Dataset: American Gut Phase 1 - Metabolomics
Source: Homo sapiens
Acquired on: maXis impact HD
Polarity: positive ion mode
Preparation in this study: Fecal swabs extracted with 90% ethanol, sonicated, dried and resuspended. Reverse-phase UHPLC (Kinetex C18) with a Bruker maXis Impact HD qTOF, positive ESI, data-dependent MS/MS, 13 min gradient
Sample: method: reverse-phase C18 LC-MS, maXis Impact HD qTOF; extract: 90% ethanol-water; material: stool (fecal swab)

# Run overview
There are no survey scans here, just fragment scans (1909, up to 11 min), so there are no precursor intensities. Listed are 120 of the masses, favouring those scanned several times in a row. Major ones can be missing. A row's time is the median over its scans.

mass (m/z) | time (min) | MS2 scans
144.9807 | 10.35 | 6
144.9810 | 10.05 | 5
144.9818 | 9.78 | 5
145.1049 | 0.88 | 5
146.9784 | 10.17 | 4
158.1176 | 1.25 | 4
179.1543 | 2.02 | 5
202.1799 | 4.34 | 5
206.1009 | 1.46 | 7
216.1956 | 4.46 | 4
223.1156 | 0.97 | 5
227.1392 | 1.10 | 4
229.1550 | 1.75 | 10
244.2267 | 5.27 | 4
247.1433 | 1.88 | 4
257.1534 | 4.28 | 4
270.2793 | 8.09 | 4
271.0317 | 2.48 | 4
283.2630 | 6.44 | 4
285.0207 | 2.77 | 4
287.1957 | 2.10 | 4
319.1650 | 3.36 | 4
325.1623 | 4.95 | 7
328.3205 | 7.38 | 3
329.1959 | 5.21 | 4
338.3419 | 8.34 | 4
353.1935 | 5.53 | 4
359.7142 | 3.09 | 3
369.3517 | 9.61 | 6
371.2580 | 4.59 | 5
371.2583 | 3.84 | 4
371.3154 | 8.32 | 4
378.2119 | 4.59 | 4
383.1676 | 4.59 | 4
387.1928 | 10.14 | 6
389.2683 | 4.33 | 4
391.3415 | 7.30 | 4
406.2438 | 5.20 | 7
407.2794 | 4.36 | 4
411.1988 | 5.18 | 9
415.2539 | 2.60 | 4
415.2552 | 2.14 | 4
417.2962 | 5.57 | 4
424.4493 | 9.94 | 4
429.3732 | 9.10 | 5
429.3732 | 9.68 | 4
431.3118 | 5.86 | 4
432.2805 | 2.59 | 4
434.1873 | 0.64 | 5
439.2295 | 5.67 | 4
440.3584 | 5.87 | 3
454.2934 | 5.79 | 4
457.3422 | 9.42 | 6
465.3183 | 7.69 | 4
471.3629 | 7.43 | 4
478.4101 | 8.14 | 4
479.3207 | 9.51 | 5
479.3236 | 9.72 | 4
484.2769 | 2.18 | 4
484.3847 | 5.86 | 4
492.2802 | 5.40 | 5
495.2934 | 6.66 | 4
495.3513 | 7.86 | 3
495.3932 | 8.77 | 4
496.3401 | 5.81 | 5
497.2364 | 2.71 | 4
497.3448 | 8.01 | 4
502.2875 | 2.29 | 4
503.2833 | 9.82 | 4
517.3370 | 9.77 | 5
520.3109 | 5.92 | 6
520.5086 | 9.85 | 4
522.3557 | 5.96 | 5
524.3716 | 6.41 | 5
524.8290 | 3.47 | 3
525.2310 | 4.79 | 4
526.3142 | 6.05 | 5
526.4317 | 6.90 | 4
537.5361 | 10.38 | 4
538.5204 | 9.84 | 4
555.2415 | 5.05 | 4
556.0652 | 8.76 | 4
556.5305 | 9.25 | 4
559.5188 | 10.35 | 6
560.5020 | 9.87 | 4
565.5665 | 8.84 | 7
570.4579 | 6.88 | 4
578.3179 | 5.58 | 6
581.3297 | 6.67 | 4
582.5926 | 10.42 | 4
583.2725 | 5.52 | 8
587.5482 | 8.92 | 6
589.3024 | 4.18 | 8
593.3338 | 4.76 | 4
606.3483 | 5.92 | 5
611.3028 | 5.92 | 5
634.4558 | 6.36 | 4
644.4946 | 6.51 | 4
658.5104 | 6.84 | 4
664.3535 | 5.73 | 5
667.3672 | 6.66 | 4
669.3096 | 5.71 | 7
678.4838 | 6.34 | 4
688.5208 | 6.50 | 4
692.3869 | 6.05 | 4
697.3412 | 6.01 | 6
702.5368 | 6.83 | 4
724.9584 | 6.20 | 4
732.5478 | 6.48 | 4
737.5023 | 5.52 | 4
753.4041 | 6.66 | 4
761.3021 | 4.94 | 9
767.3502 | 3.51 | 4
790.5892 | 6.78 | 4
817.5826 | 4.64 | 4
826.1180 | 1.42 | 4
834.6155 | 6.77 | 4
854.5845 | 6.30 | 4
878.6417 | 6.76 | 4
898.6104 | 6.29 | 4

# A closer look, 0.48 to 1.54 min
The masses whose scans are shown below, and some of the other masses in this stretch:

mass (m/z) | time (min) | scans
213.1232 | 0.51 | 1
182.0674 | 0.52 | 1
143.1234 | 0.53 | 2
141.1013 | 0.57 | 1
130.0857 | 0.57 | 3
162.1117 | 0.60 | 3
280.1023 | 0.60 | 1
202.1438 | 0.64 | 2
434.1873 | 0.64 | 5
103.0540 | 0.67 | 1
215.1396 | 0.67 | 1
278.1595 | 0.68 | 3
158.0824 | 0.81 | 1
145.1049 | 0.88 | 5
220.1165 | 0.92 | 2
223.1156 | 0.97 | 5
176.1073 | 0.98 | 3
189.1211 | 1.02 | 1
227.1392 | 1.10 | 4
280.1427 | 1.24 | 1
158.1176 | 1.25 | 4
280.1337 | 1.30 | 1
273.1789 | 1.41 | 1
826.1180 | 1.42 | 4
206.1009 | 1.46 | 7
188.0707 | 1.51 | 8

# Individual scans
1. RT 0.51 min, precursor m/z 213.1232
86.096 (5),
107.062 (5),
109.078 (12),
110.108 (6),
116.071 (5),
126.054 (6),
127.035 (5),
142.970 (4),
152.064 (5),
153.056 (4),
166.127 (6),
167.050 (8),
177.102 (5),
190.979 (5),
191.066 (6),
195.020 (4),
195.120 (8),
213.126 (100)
Precursor loses 2 H2O to 177.102. By mass alone: 86.096 C5H12N+. Commonly read as 86.096 (leucine or isoleucine immonium), though other structures fit.

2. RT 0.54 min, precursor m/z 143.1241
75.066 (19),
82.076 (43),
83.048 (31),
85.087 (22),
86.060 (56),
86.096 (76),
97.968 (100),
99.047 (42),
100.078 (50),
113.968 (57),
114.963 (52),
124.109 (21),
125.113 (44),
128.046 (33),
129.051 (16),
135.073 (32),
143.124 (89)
Precursor loses H2O to 125.113.

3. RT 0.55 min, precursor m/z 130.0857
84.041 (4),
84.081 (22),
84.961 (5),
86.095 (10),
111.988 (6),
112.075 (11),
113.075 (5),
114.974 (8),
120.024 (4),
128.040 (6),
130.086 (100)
The ion is C6H12NO2+. A better scan would help confirm this.

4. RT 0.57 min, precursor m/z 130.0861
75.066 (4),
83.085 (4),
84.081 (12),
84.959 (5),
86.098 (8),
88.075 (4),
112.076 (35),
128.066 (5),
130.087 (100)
Ion C6H12NO2+, likely [M+H]+ of C6H11NO2; structure open.
Peak formulas, by exact mass:
  84.081 C5H10N+ (loss of CH2O2)
  88.075 C4H10NO+ (loss of C2H2O)
  112.076 C6H10NO+ (loss of H2O)
  130.087 precursor
Possible structures for C6H11NO2 [M+H]+ (probability):
  33% Nipecotic acid, O=C(O)C1CCCNC1
  5% Isonipecotic acid, O=C(O)C1CCNCC1
  62% other

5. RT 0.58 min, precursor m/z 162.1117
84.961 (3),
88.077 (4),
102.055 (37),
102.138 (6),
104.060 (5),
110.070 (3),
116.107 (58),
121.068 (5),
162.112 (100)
Precursor loses CH2O2 to 116.107. By mass alone: 116.107 C6H14NO+, 102.055 C4H8NO2+.

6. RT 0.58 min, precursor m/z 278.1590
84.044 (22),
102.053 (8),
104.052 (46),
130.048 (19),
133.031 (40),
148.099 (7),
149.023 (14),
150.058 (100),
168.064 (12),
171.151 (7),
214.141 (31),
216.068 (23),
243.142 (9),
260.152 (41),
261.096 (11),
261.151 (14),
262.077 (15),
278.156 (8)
Tentative composition C12H24NO6+. A better scan would help confirm this. Some main peaks are unassigned, so the spectrum may be mixed.

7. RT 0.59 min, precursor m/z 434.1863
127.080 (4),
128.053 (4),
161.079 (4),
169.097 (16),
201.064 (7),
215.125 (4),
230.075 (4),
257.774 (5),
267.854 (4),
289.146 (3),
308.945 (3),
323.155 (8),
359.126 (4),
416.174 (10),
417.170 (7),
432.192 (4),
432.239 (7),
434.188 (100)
Precursor loses H2O to 416.174. By mass alone: 169.097 C8H13N2O2+.

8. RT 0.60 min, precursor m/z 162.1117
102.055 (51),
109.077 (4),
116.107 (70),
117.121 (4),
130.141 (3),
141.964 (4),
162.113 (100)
Precursor loses CH2O2 to 116.107. By mass alone: 102.055 C4H8NO2+.

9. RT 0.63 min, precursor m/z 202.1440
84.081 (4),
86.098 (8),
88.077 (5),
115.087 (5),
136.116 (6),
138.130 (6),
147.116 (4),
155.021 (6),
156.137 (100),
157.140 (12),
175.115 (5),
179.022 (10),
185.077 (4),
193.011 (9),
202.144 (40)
Ion C10H20NO3+, likely [M+H]+ of C10H19NO3; structure open. A better scan would help confirm this.
Peak formulas, by exact mass:
  84.081 C5H10N+
  88.077 C4H10NO+
  156.137 C9H18NO+ (loss of CH2O2)
  202.144 precursor

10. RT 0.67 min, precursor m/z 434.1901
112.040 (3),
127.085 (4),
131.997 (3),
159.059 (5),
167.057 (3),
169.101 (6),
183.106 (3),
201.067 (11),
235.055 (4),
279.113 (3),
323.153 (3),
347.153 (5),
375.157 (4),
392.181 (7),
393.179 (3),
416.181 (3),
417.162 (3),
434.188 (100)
By mass alone: 169.101 C13H13+, 167.057 C6H7N4O2+, 112.040 C5H6NO2+.

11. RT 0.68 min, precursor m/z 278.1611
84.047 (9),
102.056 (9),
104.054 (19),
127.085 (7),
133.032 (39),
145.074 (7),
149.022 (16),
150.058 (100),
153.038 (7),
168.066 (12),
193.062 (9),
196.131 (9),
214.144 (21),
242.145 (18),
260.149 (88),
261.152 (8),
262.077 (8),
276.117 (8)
Tentative composition C12H24NO6+. A better scan would help confirm this. Some main peaks are unassigned, so the spectrum may be mixed.

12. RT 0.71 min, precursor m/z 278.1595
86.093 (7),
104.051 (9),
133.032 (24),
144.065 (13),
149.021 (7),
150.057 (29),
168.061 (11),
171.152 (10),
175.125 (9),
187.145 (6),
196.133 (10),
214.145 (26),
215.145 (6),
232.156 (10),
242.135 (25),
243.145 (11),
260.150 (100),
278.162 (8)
The ion is C12H24NO6+. A better scan would help confirm this.

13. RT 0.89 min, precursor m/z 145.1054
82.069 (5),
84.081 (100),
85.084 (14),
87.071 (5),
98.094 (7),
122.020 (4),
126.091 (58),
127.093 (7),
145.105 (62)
Not annotated.

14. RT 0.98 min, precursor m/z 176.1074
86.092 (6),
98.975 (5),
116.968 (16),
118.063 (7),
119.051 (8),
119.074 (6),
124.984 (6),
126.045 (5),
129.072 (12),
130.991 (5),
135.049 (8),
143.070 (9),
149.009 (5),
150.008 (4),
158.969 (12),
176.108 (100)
Tentative composition C11H14NO+. A better scan would help confirm this.

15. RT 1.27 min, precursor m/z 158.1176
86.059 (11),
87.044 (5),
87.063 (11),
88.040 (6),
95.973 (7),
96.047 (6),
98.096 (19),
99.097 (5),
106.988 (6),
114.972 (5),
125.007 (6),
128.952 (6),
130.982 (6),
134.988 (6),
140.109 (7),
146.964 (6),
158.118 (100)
The ion is C8H16NO2+.

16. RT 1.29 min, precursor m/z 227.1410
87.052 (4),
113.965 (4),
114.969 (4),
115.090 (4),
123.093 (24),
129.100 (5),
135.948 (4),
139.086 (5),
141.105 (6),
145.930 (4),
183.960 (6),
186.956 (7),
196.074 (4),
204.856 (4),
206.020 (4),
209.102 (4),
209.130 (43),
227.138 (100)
Precursor loses H2O to 209.130.

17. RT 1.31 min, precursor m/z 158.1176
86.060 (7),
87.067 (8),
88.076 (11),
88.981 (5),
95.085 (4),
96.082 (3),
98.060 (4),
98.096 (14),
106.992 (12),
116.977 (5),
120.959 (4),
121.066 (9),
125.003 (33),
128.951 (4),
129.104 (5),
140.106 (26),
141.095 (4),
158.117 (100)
The ion is C8H16NO2+.

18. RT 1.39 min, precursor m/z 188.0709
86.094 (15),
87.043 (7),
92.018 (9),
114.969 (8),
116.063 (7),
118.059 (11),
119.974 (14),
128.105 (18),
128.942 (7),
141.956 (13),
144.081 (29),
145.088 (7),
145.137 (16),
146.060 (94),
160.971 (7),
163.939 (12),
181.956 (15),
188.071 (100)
The ion is C11H10NO2+.
Peak formulas, by exact mass:
  144.081 C10H10N+ (loss of CO2)
  146.060 C9H8NO+ (loss of C2H2O)
  188.071 precursor

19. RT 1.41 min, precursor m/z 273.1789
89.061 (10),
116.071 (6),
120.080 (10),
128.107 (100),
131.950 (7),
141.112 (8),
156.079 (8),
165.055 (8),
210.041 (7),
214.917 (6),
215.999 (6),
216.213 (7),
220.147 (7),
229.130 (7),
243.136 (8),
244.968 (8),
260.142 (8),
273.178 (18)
By mass alone: 128.107 C7H14NO+.

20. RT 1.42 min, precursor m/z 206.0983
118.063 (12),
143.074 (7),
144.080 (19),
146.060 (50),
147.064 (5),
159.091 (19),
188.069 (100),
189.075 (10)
By mass alone: 144.080 C10H10N+.

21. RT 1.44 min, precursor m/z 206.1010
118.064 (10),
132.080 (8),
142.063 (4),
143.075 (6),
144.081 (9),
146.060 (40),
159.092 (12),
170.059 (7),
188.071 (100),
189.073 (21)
By mass alone: 144.081 C10H10N+, 132.080 C9H10N+.

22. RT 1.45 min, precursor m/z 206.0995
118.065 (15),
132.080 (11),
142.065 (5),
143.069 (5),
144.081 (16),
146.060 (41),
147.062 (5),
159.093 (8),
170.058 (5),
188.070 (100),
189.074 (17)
By mass alone: 144.081 C10H10N+, 132.080 C9H10N+, 118.065 C8H8N+.

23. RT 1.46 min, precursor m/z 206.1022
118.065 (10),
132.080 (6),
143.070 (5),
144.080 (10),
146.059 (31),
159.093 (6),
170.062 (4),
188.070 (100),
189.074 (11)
By mass alone: 143.070 C7H11O3+.

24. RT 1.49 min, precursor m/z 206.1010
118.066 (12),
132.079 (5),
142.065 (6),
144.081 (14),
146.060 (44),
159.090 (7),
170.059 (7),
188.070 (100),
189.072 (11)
By mass alone: 144.081 C10H10N+, 118.066 C8H8N+.

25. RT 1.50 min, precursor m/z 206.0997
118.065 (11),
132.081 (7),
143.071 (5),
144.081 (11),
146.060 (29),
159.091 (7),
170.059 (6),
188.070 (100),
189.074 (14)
By mass alone: 144.081 C10H10N+, 132.081 C9H10N+, 118.065 C8H8N+.

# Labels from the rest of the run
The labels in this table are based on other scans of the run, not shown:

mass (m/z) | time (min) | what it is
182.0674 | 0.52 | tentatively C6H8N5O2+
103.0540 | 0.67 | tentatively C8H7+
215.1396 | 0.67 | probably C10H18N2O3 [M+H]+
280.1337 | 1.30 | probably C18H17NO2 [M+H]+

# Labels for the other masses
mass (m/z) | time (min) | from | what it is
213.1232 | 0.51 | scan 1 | unknown
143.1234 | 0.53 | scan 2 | unknown
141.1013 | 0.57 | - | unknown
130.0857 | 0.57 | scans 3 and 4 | probably C6H11NO2 [M+H]+
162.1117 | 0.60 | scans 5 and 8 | unknown
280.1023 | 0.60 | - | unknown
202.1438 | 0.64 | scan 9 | probably C10H19NO3 [M+H]+
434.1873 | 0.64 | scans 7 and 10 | unknown
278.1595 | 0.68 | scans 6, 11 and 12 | tentatively C12H24NO6+ (the spectrum may be mixed)
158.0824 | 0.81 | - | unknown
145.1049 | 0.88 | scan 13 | unknown
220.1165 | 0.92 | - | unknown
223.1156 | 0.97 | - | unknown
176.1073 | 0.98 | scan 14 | tentatively C11H14NO+
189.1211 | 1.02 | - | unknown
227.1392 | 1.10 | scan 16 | unknown
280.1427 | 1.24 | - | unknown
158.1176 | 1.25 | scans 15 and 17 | probably C8H16NO2+
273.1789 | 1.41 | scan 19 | unknown
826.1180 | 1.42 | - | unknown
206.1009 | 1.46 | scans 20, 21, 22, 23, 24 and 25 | unknown
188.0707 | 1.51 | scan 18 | C11H10NO2+